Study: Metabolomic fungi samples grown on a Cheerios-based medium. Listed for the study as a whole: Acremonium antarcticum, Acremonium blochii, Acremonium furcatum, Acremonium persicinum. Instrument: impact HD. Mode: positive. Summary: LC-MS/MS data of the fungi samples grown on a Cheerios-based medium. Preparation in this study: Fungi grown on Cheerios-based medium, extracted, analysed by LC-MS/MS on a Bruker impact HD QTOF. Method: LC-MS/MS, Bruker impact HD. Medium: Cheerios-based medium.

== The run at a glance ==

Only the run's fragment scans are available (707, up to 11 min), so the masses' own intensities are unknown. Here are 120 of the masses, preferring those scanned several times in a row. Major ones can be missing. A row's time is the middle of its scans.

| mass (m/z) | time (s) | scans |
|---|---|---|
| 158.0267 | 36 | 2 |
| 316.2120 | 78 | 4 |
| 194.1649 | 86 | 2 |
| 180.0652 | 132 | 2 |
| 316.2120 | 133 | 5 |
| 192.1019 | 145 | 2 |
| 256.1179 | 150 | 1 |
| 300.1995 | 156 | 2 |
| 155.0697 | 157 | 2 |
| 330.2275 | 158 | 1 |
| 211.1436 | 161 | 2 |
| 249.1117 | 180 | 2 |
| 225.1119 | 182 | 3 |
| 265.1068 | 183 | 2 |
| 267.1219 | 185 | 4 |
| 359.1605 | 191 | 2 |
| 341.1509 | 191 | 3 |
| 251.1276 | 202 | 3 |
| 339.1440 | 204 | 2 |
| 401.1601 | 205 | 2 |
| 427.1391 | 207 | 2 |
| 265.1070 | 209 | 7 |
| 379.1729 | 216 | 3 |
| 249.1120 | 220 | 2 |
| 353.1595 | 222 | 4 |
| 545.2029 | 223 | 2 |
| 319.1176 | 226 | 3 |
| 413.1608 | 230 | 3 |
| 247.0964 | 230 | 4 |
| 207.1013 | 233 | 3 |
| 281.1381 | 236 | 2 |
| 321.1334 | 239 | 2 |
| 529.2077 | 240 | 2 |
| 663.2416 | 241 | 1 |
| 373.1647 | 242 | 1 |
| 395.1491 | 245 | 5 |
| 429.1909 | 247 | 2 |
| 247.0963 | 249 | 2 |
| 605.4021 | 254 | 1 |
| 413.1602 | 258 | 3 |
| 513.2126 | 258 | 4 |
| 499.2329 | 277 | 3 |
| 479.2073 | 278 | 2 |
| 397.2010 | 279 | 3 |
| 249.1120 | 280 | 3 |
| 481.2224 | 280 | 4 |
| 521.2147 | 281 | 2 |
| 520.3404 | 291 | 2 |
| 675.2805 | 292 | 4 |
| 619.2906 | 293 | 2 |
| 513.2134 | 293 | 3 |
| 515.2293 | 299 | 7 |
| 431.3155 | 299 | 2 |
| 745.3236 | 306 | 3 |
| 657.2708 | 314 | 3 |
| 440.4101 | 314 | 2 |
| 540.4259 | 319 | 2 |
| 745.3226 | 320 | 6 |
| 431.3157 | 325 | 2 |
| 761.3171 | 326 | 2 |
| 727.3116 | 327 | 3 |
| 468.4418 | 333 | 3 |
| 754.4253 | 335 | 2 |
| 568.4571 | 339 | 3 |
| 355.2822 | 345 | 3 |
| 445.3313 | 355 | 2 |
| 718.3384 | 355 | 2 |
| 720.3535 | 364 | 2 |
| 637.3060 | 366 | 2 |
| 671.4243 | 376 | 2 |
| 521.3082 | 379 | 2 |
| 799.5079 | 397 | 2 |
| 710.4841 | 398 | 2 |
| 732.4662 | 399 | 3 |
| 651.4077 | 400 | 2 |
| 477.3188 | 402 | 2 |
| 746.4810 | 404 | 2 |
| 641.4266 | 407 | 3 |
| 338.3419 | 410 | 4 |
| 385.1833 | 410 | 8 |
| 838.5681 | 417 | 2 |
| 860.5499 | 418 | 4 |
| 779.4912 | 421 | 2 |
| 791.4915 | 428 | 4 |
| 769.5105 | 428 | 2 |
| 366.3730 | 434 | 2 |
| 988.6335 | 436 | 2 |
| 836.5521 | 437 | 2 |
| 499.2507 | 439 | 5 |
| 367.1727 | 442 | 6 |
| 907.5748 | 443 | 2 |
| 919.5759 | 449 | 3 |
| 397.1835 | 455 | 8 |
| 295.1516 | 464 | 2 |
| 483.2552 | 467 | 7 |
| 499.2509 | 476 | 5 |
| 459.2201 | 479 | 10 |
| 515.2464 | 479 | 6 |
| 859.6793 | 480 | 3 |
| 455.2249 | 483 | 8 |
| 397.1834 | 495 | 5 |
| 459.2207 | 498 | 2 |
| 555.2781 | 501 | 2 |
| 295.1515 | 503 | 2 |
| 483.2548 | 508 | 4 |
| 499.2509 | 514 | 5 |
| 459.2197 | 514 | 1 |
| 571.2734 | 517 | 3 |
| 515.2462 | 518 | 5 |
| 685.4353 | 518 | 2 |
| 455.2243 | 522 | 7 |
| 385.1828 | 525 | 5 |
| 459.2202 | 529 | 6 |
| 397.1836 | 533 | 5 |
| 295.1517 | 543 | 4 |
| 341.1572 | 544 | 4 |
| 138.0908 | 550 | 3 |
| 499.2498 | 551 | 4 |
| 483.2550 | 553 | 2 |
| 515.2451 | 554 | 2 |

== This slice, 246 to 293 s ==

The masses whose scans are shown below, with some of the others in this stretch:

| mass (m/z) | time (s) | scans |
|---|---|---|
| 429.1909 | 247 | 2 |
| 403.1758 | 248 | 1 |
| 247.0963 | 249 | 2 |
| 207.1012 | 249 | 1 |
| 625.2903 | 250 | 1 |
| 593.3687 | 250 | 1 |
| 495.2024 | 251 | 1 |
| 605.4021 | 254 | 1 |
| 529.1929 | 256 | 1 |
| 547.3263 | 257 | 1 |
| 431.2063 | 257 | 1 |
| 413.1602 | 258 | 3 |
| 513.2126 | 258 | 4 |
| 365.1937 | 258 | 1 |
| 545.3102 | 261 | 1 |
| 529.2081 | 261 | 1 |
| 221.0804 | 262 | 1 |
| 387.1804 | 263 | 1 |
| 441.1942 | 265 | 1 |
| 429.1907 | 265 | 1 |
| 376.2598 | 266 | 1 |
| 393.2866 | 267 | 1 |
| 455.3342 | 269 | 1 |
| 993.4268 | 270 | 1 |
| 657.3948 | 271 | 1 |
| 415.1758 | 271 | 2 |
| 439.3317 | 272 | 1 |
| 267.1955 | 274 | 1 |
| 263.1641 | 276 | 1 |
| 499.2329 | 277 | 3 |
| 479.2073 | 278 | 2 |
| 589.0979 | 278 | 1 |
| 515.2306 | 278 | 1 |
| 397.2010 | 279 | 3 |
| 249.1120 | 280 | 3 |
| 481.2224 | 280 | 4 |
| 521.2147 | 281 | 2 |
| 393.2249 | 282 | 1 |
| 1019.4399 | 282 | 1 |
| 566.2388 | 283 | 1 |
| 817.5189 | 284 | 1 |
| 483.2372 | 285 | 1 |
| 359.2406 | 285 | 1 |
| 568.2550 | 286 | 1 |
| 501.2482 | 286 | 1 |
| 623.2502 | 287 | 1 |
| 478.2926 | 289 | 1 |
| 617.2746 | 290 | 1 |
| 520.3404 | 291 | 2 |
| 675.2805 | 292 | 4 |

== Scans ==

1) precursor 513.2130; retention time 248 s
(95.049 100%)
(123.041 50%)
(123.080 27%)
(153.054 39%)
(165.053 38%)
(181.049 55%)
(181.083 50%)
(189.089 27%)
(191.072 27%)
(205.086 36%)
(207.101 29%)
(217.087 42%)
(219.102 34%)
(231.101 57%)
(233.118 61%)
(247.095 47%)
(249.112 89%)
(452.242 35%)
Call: Best ion formula, uncertain: C28H33O9+. (p = 0.61).
Assigned peaks: 95.049 = C6H7O+; 153.054 = C8H9O3+; 181.049 = C9H9O4+; 205.086 = C12H13O3+; 207.101 = C12H15O3+; 217.087 = C13H13O3+; 219.102 = C13H15O3+; 231.101 = C14H15O3+; 233.118 = C14H17O3+; 247.095 = C14H15O4+; 249.112 = C14H17O4+

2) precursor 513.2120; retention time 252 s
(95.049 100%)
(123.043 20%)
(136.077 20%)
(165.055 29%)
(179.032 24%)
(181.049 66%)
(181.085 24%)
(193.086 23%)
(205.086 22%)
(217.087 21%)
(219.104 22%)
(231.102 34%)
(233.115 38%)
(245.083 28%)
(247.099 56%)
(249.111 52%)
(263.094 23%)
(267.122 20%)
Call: Best ion formula, uncertain: C28H33O9+. (p = 0.58).
Assigned peaks: 95.049 = C6H7O+; 179.032 = C9H7O4+; 181.049 = C9H9O4+; 181.085 = C10H13O3+; 193.086 = C11H13O3+; 205.086 = C12H13O3+; 217.087 = C13H13O3+; 249.111 = C14H17O4+; 267.122 = C14H19O5+
Candidates for C28H32O9 [M+H]+, with the chance of each: 0.20 Bisvertinolone, CC=CC=CC(O)=C1C(=O)C(C)(O)C2(O)OC3(C)C(=O)C(C)=C(O)C(=C(O)C=CC=CC)C3C2(C)C1=O; 0.80 none of these

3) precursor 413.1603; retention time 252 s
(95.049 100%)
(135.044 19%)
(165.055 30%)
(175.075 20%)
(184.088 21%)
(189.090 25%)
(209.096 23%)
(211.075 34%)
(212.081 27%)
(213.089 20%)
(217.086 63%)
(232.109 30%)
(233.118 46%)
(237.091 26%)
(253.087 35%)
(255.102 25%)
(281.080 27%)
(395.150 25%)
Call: Ion formula C23H25O7+; adduct and structure open. (p = 1.00).
Assigned peaks: 95.049 = C6H7O+; 135.044 = C8H7O2+; 165.055 = C9H9O3+; 175.075 = C11H11O2+; 184.088 = C13H12O+•; 189.090 = C12H13O2+; 209.096 = C15H13O+; 211.075 = C14H11O2+; 217.086 = C13H13O3+; 232.109 = C14H16O3+•; 233.118 = C14H17O3+; 237.091 = C16H13O2+; 255.102 = C16H15O3+; 281.080 = C17H13O4+; 395.150 = C23H23O6+

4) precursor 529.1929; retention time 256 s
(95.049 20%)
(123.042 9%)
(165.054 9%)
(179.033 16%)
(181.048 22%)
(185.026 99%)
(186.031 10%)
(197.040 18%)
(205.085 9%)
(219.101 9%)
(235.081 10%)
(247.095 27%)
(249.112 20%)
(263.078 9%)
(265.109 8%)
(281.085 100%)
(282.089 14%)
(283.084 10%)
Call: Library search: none. No confident formula. By mass alone: 95.049 C6H7O+.

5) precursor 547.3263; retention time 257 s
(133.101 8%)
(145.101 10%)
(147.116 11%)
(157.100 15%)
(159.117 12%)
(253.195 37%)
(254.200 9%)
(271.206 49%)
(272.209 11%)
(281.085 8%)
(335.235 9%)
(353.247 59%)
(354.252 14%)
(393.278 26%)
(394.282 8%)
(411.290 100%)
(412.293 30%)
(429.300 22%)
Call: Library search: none. No confident formula. By mass alone: 159.117 C12H15+, 157.100 C12H13+, 147.116 C11H15+, 145.101 C11H13+, 133.101 C10H13+.

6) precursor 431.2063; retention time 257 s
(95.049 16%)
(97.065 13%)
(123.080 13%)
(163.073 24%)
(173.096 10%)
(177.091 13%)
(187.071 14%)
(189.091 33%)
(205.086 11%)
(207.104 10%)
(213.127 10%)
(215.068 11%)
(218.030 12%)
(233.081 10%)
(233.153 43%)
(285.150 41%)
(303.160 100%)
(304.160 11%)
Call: Best ion formula, uncertain: C24H31O7+. (p = 0.82).
Assigned peaks: 95.049 = C6H7O+; 97.065 = C6H9O+; 173.096 = C12H13O+; 177.091 = C11H13O2+; 189.091 = C12H13O2+; 205.086 = C12H13O3+; 213.127 = C15H17O+; 233.081 = C13H13O4+; 233.153 = C15H21O2+; 303.160 = C18H23O4+

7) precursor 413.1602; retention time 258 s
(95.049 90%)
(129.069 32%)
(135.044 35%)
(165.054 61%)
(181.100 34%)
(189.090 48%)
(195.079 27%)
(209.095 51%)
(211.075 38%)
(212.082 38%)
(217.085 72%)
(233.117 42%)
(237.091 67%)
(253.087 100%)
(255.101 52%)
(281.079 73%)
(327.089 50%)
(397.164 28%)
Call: Best ion formula, uncertain: C23H25O7+. (p = 0.86).
Assigned peaks: 95.049 = C6H7O+; 129.069 = C10H9+; 135.044 = C8H7O2+; 165.054 = C9H9O3+; 181.100 = C14H13+; 189.090 = C12H13O2+; 195.079 = C14H11O+; 209.095 = C15H13O+; 211.075 = C14H11O2+; 212.082 = C14H12O2+•; 217.085 = C13H13O3+; 233.117 = C14H17O3+; 237.091 = C16H13O2+; 253.087 = C16H13O3+; 255.101 = C16H15O3+; 281.079 = C17H13O4+

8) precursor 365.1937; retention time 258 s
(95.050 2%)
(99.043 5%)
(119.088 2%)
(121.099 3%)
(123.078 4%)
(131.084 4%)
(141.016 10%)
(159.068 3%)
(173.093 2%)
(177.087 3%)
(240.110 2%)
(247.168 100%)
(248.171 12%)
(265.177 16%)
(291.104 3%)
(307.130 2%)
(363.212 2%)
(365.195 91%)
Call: Ion formula C18H30NaO6+; adduct and structure open. (p = 0.90).
Assigned peaks: 99.043 = C5H7O2+; 141.016 = C4H6NaO4+; 265.177 = C14H26NaO3+; 365.195 = C18H30NaO6+ (precursor)
Candidates for C18H30O6 [M+Na]+, with the chance of each: 0.15 CC1CCC2CCCC(C(C)C(O)OC(=O)CCC(=O)O)C2CO1; 0.85 none of these

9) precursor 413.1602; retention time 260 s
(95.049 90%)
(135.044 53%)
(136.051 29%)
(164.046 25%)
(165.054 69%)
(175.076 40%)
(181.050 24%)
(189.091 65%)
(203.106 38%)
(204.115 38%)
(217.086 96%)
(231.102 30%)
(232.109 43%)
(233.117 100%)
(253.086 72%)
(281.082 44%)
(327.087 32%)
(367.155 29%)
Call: Ion formula C23H25O7+; adduct and structure open. (p = 1.00).
Assigned peaks: 95.049 = C6H7O+; 135.044 = C8H7O2+; 136.051 = C8H8O2+•; 164.046 = C9H8O3+•; 165.054 = C9H9O3+; 175.076 = C11H11O2+; 181.050 = C9H9O4+; 189.091 = C12H13O2+; 203.106 = C13H15O2+; 204.115 = C13H16O2+•; 217.086 = C13H13O3+; 231.102 = C14H15O3+; 232.109 = C14H16O3+•; 233.117 = C14H17O3+; 253.086 = C16H13O3+; 281.082 = C17H13O4+; 327.087 = C18H15O6+; 367.155 = C22H23O5+

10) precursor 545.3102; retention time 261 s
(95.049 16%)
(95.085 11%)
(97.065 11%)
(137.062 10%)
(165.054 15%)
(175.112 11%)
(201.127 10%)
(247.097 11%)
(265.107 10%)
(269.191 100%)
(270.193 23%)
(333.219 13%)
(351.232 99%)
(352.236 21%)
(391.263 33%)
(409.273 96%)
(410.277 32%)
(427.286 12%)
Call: Ion formula C31H45O8+; adduct and structure open. (p = 0.93).
Assigned peaks: 95.049 = C6H7O+; 95.085 = C7H11+; 97.065 = C6H9O+; 165.054 = C9H9O3+; 175.112 = C12H15O+; 201.127 = C14H17O+; 247.097 = C14H15O4+; 265.107 = C14H17O5+; 269.191 = C19H25O+; 333.219 = C24H29O+; 351.232 = C24H31O2+; 391.263 = C27H35O2+; 409.273 = C27H37O3+

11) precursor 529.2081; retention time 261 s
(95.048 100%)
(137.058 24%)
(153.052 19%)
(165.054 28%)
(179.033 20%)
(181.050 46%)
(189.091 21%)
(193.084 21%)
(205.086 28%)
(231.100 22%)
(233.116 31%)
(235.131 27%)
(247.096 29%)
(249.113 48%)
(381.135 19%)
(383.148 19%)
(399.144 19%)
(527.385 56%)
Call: Best ion formula, uncertain: C28H33O10+. (p = 0.51).
Assigned peaks: 95.048 = C6H7O+; 165.054 = C9H9O3+; 179.033 = C9H7O4+; 189.091 = C12H13O2+; 205.086 = C12H13O3+; 231.100 = C14H15O3+; 233.116 = C14H17O3+; 235.131 = C14H19O3+; 247.096 = C14H15O4+; 249.113 = C14H17O4+; 383.148 = C22H23O6+; 399.144 = C22H23O7+

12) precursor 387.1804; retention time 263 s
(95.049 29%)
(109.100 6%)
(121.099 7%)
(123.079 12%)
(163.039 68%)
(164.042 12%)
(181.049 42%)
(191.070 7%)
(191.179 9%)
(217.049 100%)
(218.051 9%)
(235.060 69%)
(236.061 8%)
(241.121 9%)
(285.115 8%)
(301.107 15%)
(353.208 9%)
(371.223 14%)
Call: C22H27O6+; most likely C22H26O6 as [M+H]+. No structure assigned. (p = 0.84).
Assigned peaks: 95.049 = C6H7O+; 163.039 = C9H7O3+; 181.049 = C9H9O4+; 191.070 = C11H11O3+; 191.179 = C14H23+; 217.049 = C12H9O4+; 235.060 = C12H11O5+; 241.121 = C16H17O2+; 301.107 = C17H17O5+
Candidates for C22H26O6 [M+H]+, with the chance of each: 0.10 Cc1cc(O)c2c(c1)C=CCC1OC(C)(C)OC1C(=O)C=CCC(C)OC2=O; 0.10 Penibenzone B, COc1c(C(CC(C)C)OC)ccc(O)c1C(=O)c1c(O)cc(C)cc1C=O; 0.80 none of these

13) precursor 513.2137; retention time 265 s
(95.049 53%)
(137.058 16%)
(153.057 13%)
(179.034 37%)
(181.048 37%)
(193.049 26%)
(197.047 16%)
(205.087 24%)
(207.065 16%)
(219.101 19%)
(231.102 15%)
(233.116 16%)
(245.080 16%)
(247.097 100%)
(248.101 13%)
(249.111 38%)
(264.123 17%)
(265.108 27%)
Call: Ion formula C28H33O9+; adduct and structure open. (p = 0.99).
Assigned peaks: 95.049 = C6H7O+; 179.034 = C9H7O4+; 181.048 = C9H9O4+; 193.049 = C10H9O4+; 207.065 = C11H11O4+; 219.101 = C13H15O3+; 231.102 = C14H15O3+; 233.116 = C14H17O3+; 245.080 = C14H13O4+; 247.097 = C14H15O4+; 249.111 = C14H17O4+; 265.108 = C14H17O5+
Candidates for C28H32O9 [M+H]+, with the chance of each: 0.29 Bisvertinolone, CC=CC=CC(=O)C1=C(O)C2(C)C3C(C(=O)C=CC=CC)=C(O)C(C)=C(O)C3(C)OC2(O)C(C)(O)C1=O; 0.71 none of these

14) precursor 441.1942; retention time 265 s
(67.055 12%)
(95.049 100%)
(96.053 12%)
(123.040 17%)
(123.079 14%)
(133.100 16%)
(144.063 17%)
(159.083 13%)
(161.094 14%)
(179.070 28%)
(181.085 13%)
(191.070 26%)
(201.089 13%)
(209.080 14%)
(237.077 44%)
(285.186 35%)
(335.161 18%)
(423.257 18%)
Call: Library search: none. No confident formula. By mass alone: 95.049 C6H7O+, 67.055 C5H7+.

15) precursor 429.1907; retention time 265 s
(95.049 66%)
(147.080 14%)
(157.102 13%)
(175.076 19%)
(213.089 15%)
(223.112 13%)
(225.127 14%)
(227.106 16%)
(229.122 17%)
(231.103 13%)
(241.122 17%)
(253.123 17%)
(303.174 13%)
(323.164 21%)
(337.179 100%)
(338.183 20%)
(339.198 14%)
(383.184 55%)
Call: Ion formula C24H29O7+; adduct and structure open. (p = 0.91).
Assigned peaks: 95.049 = C6H7O+; 147.080 = C10H11O+; 157.102 = C12H13+; 175.076 = C11H11O2+; 213.089 = C14H13O2+; 223.112 = C16H15O+; 225.127 = C16H17O+; 227.106 = C15H15O2+; 229.122 = C15H17O2+; 241.122 = C16H17O2+; 303.174 = C22H23O+; 323.164 = C21H23O3+; 337.179 = C22H25O3+; 383.184 = C23H27O5+

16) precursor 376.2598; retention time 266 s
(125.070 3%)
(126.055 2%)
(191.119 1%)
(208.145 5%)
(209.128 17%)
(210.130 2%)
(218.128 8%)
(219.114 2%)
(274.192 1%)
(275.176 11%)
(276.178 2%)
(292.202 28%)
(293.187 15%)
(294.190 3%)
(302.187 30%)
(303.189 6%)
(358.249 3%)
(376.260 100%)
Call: Ion formula C21H34N3O3+; adduct and structure open. (p = 0.94). Likely class: Benzene and substituted derivatives.
Assigned peaks: 125.070 = C6H9N2O+; 126.055 = C6H8NO2+; 208.145 = C11H18N3O+; 209.128 = C11H17N2O2+; 218.128 = C12H16N3O+; 274.192 = C16H24N3O+; 275.176 = C16H23N2O2+; 292.202 = C16H26N3O2+; 293.187 = C19H23N3+•; 302.187 = C17H24N3O2+; 358.249 = C21H32N3O2+; 376.260 = C21H34N3O3+ (precursor)

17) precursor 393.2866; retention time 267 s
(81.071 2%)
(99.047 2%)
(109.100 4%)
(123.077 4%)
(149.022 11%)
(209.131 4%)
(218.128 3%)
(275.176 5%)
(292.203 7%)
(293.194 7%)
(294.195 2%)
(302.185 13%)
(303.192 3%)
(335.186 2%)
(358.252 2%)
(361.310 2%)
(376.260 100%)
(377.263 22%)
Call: [M+NH4]+ of C21H33N3O3; best candidate, uncertain: CC(C)(C)C(=O)Nc1cc(NC(=O)C(C)(C)C)cc(NC(=O)C(C)(C)C)c1. (p = 0.63). Likely class: Benzene and substituted derivatives.
Assigned peaks: 109.100 = C8H13+; 149.022 = C8H5O3+; 376.260 = C21H34N3O3+
Candidates for C21H33N3O3 [M+NH4]+, with the chance of each: 0.63 CC(C)(C)C(=O)Nc1cc(NC(=O)C(C)(C)C)cc(NC(=O)C(C)(C)C)c1; 0.05 N-[3,5-bis(2-methylbutanoylamino)phenyl]-2-methylbutanamide, CCC(C)C(=O)Nc1cc(NC(=O)C(C)CC)cc(NC(=O)C(C)CC)c1; 0.32 none of these

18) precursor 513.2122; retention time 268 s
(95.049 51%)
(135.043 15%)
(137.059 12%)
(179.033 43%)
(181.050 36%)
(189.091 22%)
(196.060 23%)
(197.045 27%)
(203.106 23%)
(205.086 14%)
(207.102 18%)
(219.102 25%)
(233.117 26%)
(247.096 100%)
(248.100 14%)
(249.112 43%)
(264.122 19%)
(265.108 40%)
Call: Ion formula C28H33O9+; adduct and structure open. (p = 0.99).
Assigned peaks: 95.049 = C6H7O+; 135.043 = C8H7O2+; 179.033 = C9H7O4+; 181.050 = C9H9O4+; 189.091 = C12H13O2+; 203.106 = C13H15O2+; 205.086 = C12H13O3+; 207.102 = C12H15O3+; 219.102 = C13H15O3+; 233.117 = C14H17O3+; 247.096 = C14H15O4+; 249.112 = C14H17O4+; 265.108 = C14H17O5+
Candidates for C28H32O9 [M+H]+, with the chance of each: 0.29 Bisvertinolone, CC=CC=CC(=O)C1=C(O)C2(C)C3C(C(=O)C=CC=CC)=C(O)C(C)=C(O)C3(C)OC2(O)C(C)(O)C1=O; 0.71 none of these

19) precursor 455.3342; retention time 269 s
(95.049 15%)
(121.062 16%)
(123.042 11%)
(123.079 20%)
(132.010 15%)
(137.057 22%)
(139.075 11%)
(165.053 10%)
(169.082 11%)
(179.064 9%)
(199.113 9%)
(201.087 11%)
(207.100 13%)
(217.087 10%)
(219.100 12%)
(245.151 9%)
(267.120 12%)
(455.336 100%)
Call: Best ion formula, uncertain: C24H48NaO6+. This ion alone may not settle the call.

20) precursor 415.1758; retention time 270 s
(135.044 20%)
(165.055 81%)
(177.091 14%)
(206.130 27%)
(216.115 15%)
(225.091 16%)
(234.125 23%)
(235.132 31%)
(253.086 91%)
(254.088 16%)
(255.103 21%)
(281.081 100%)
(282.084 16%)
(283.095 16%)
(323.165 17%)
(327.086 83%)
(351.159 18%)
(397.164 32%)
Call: C23H27O7+; most likely C23H26O7 as [M+H]+. No structure assigned. (p = 0.84).
Assigned peaks: 135.044 = C8H7O2+; 165.055 = C9H9O3+; 177.091 = C11H13O2+; 206.130 = C13H18O2+•; 216.115 = C14H16O2+•; 225.091 = C15H13O2+; 234.125 = C14H18O3+•; 235.132 = C14H19O3+; 253.086 = C16H13O3+; 281.081 = C17H13O4+; 283.095 = C17H15O4+; 323.165 = C21H23O3+; 327.086 = C18H15O6+; 351.159 = C22H23O4+; 397.164 = C23H25O6+

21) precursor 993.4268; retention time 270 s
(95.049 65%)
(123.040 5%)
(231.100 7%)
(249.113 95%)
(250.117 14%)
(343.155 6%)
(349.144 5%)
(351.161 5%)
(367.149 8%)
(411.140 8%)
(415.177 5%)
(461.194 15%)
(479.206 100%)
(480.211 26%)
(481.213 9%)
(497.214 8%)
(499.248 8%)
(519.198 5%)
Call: Best ion formula, uncertain: C56H65O16+. (p = 0.51).
Assigned peaks: 95.049 = C6H7O+; 231.100 = C14H15O3+; 249.113 = C14H17O4+; 343.155 = C20H23O5+; 349.144 = C22H21O4+; 461.194 = C28H29O6+; 479.206 = C28H31O7+; 497.214 = C28H33O8+; 499.248 = C32H35O5+; 519.198 = C30H31O8+

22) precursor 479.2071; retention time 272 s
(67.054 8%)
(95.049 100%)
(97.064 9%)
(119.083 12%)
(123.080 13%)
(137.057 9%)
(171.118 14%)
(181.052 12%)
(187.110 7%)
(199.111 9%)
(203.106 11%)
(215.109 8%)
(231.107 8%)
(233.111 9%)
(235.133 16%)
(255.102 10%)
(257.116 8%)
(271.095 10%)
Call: Best ion formula, uncertain: C28H31O7+. (p = 0.88).
Assigned peaks: 67.054 = C5H7+; 95.049 = C6H7O+; 97.064 = C6H9O+; 199.111 = C14H15O+; 203.106 = C13H15O2+; 235.133 = C14H19O3+; 255.102 = C16H15O3+; 257.116 = C16H17O3+; 271.095 = C16H15O4+
Candidates for C28H32O8 [M+H-H2O]+, with the chance of each: 0.15 bisorbibutenolide, CC=CC=CC(=O)C1C(C2(C)OC(=O)C(C)=C2O)C2C(=C(O)C=CC=CC)C(=O)C1(C)C(=O)C2(C)O; 0.85 none of these

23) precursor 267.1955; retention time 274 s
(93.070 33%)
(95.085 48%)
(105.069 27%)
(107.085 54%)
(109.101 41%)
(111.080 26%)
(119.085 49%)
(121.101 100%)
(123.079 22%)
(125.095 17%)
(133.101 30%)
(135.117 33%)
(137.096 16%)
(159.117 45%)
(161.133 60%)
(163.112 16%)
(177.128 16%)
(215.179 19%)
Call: C16H27O3+; most likely C16H26O3 as [M+H]+. No structure assigned. (p = 0.84).
Assigned peaks: 93.070 = C7H9+; 95.085 = C7H11+; 105.069 = C8H9+; 107.085 = C8H11+; 109.101 = C8H13+; 111.080 = C7H11O+; 119.085 = C9H11+; 121.101 = C9H13+; 125.095 = C8H13O+; 133.101 = C10H13+; 135.117 = C10H15+; 137.096 = C9H13O+

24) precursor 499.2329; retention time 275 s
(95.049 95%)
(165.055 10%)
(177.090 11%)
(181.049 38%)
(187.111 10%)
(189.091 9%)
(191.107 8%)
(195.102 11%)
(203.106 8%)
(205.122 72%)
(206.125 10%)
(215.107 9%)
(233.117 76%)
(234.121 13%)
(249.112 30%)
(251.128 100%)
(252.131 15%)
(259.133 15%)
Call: Ion formula C28H35O8+; adduct and structure open. (p = 1.00).
Assigned peaks: 95.049 = C6H7O+; 177.090 = C11H13O2+; 181.049 = C9H9O4+; 187.111 = C13H15O+; 189.091 = C12H13O2+; 191.107 = C12H15O2+; 195.102 = C11H15O3+; 203.106 = C13H15O2+; 205.122 = C13H17O2+; 215.107 = C14H15O2+; 233.117 = C14H17O3+; 249.112 = C14H17O4+; 251.128 = C14H19O4+; 259.133 = C16H19O3+
Candidates for C28H34O8 [M+H]+, with the chance of each: 0.21 Bisvertinol, CC=CC=CC(=O)C1=C(O)C2(C)C3C(C(=O)C=CC=CC)=C(O)C(C)=C(O)C3(C)OC2(O)C(C)(O)C1; 0.08 CC=CC=CC(O)=C1C(=O)C(C)=C(O)C2(C)OC3(O)C(C)(O)CC4=C(OC(C=CC)CC4=O)C3(C)C12; 0.71 none of these

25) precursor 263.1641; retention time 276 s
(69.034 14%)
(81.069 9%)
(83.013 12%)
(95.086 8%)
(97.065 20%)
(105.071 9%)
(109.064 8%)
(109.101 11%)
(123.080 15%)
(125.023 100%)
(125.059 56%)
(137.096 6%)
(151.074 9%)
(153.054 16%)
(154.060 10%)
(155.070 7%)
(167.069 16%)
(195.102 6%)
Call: C16H23O3+; most likely C16H22O3 as [M+H]+. No structure assigned. (p = 0.84).
Assigned peaks: 69.034 = C4H5O+; 81.069 = C6H9+; 83.013 = C4H3O2+; 95.086 = C7H11+; 97.065 = C6H9O+; 105.071 = C8H9+; 109.064 = C7H9O+; 109.101 = C8H13+; 125.023 = C6H5O3+; 125.059 = C7H9O2+; 137.096 = C9H13O+; 151.074 = C9H11O2+; 153.054 = C8H9O3+; 155.070 = C8H11O3+; 167.069 = C9H11O3+; 195.102 = C11H15O3+
Candidates for C16H22O3 [M+H]+, with the chance of each: 0.10 CC=C(C)CC(C)=CC(C)c1cc(=O)c(C)c(O)o1 (in silico); 0.90 none of these

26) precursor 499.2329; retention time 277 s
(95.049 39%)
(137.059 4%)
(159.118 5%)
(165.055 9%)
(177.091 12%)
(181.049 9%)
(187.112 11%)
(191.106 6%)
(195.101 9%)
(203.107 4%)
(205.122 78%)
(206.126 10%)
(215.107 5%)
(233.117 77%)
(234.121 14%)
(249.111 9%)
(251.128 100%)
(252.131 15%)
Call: Ion formula C28H35O8+; adduct and structure open. (p = 1.00).
Assigned peaks: 95.049 = C6H7O+; 165.055 = C9H9O3+; 177.091 = C11H13O2+; 181.049 = C9H9O4+; 187.112 = C13H15O+; 191.106 = C12H15O2+; 195.101 = C11H15O3+; 203.107 = C13H15O2+; 205.122 = C13H17O2+; 215.107 = C14H15O2+; 233.117 = C14H17O3+; 249.111 = C14H17O4+; 251.128 = C14H19O4+
Candidates for C28H34O8 [M+H]+, with the chance of each: 0.21 Bisvertinol, CC=CC=CC(=O)C1=C(O)C2(C)C3C(C(=O)C=CC=CC)=C(O)C(C)=C(O)C3(C)OC2(O)C(C)(O)C1; 0.08 CC=CC=CC(O)=C1C(=O)C(C)=C(O)C2(C)OC3(O)C(C)(O)CC4=C(OC(C=CC)CC4=O)C3(C)C12; 0.71 none of these

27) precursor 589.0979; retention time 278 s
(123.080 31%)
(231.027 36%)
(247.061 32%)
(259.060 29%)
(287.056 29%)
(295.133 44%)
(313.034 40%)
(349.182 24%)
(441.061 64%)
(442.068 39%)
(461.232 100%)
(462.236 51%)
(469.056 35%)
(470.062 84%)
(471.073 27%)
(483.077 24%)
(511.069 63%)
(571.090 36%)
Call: Ion formula C30H21O13+; adduct and structure open.

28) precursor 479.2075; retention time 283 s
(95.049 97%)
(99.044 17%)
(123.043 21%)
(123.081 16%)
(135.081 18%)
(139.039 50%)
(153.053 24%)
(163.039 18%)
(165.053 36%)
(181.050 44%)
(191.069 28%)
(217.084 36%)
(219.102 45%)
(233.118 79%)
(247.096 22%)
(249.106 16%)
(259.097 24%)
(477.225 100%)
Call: Best ion formula, uncertain: C28H31O7+. A better scan would help confirm this. (p = 0.81).
Assigned peaks: 95.049 = C6H7O+; 99.044 = C5H7O2+; 135.081 = C9H11O+; 139.039 = C7H7O3+; 163.039 = C9H7O3+; 181.050 = C9H9O4+; 191.069 = C11H11O3+; 217.084 = C13H13O3+; 219.102 = C13H15O3+; 233.118 = C14H17O3+; 247.096 = C14H15O4+
Candidates for C28H32O8 [M+H-H2O]+, with the chance of each: 0.11 bisorbibutenolide, CC=CC=CC(=O)C1C(C2(C)OC(=O)C(C)=C2O)C2C(=C(O)C=CC=CC)C(=O)C1(C)C(=O)C2(C)O; 0.89 none of these

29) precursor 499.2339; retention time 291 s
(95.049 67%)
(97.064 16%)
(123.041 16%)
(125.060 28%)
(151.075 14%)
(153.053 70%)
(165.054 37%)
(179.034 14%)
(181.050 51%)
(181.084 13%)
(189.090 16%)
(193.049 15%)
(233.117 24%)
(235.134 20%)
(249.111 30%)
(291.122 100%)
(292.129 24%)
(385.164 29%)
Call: Best ion formula, uncertain: C28H35O8+. (p = 0.81).
Assigned peaks: 95.049 = C6H7O+; 97.064 = C6H9O+; 125.060 = C7H9O2+; 151.075 = C9H11O2+; 153.053 = C8H9O3+; 165.054 = C9H9O3+; 179.034 = C9H7O4+; 181.050 = C9H9O4+; 189.090 = C12H13O2+; 193.049 = C10H9O4+; 233.117 = C14H17O3+; 249.111 = C14H17O4+; 291.122 = C16H19O5+; 292.129 = C16H20O5+•; 385.164 = C22H25O6+

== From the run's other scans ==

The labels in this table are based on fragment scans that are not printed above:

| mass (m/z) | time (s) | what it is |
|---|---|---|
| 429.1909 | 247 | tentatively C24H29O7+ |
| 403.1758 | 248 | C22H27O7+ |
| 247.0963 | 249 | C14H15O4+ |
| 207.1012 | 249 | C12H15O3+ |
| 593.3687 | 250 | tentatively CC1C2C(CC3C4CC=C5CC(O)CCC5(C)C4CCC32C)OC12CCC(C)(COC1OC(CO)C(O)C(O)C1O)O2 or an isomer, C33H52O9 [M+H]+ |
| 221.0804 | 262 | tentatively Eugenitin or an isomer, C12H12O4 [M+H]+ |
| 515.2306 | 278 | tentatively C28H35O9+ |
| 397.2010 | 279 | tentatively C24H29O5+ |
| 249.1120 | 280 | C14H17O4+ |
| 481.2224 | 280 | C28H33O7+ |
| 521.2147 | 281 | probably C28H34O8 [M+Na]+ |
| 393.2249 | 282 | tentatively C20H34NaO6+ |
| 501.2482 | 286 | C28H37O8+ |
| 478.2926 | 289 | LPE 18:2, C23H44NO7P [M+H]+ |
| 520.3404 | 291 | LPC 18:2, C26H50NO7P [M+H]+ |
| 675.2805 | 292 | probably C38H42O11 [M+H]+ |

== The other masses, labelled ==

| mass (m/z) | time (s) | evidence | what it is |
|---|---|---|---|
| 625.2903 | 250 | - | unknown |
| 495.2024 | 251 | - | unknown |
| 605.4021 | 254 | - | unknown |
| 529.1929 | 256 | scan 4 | unknown |
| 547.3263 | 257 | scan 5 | unknown |
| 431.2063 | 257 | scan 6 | tentatively C24H31O7+ |
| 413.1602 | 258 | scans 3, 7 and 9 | C23H25O7+ |
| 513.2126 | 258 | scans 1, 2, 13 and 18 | tentatively C28H33O9+ |
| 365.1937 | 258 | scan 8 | C18H30NaO6+ |
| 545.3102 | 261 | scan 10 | C31H45O8+ |
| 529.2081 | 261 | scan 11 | tentatively C28H33O10+ |
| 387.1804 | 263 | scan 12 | probably C22H26O6 [M+H]+ |
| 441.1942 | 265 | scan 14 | unknown |
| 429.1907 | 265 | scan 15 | C24H29O7+ |
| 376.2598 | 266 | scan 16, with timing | probably [M+H]+ of the molecule that gives 393.2866 (C21H33N3O3), usually a lab contaminant |
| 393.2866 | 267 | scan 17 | tentatively CC(C)(C)C(=O)Nc1cc(NC(=O)C(C)(C)C)cc(NC(=O)C(C)(C)C)c1, C21H33N3O3 [M+NH4]+, usually a lab contaminant |
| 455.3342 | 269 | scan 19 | tentatively C24H48NaO6+ |
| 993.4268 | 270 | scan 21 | tentatively C56H65O16+ |
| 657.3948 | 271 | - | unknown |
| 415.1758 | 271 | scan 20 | probably C23H26O7 [M+H]+ |
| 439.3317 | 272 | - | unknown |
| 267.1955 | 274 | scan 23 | probably C16H26O3 [M+H]+ |
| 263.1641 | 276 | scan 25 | probably C16H22O3 [M+H]+ |
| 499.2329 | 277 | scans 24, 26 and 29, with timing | probably [M+H]+ of the molecule that gives 521.2147 (C28H34O8) |
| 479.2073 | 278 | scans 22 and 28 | tentatively C28H31O7+ |
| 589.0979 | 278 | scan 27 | probably C30H21O13+ |
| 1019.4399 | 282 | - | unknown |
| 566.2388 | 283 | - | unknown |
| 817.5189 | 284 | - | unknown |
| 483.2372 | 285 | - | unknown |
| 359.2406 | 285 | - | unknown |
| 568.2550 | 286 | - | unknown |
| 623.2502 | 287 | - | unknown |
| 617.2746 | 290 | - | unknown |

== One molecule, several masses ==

- At 267 s, 2 masses probably come from one molecule, tentatively CC(C)(C)C(=O)Nc1cc(NC(=O)C(C)(C)C)cc(NC(=O)C(C)(C)C)c1 (C21H33N3O3), usually a lab contaminant: 393.2866 [M+NH4]+ and 376.2598 [M+H]+.
- At 281 s, 2 masses probably come from one molecule, C28H34O8: 521.2147 [M+Na]+ and 499.2329 [M+H]+.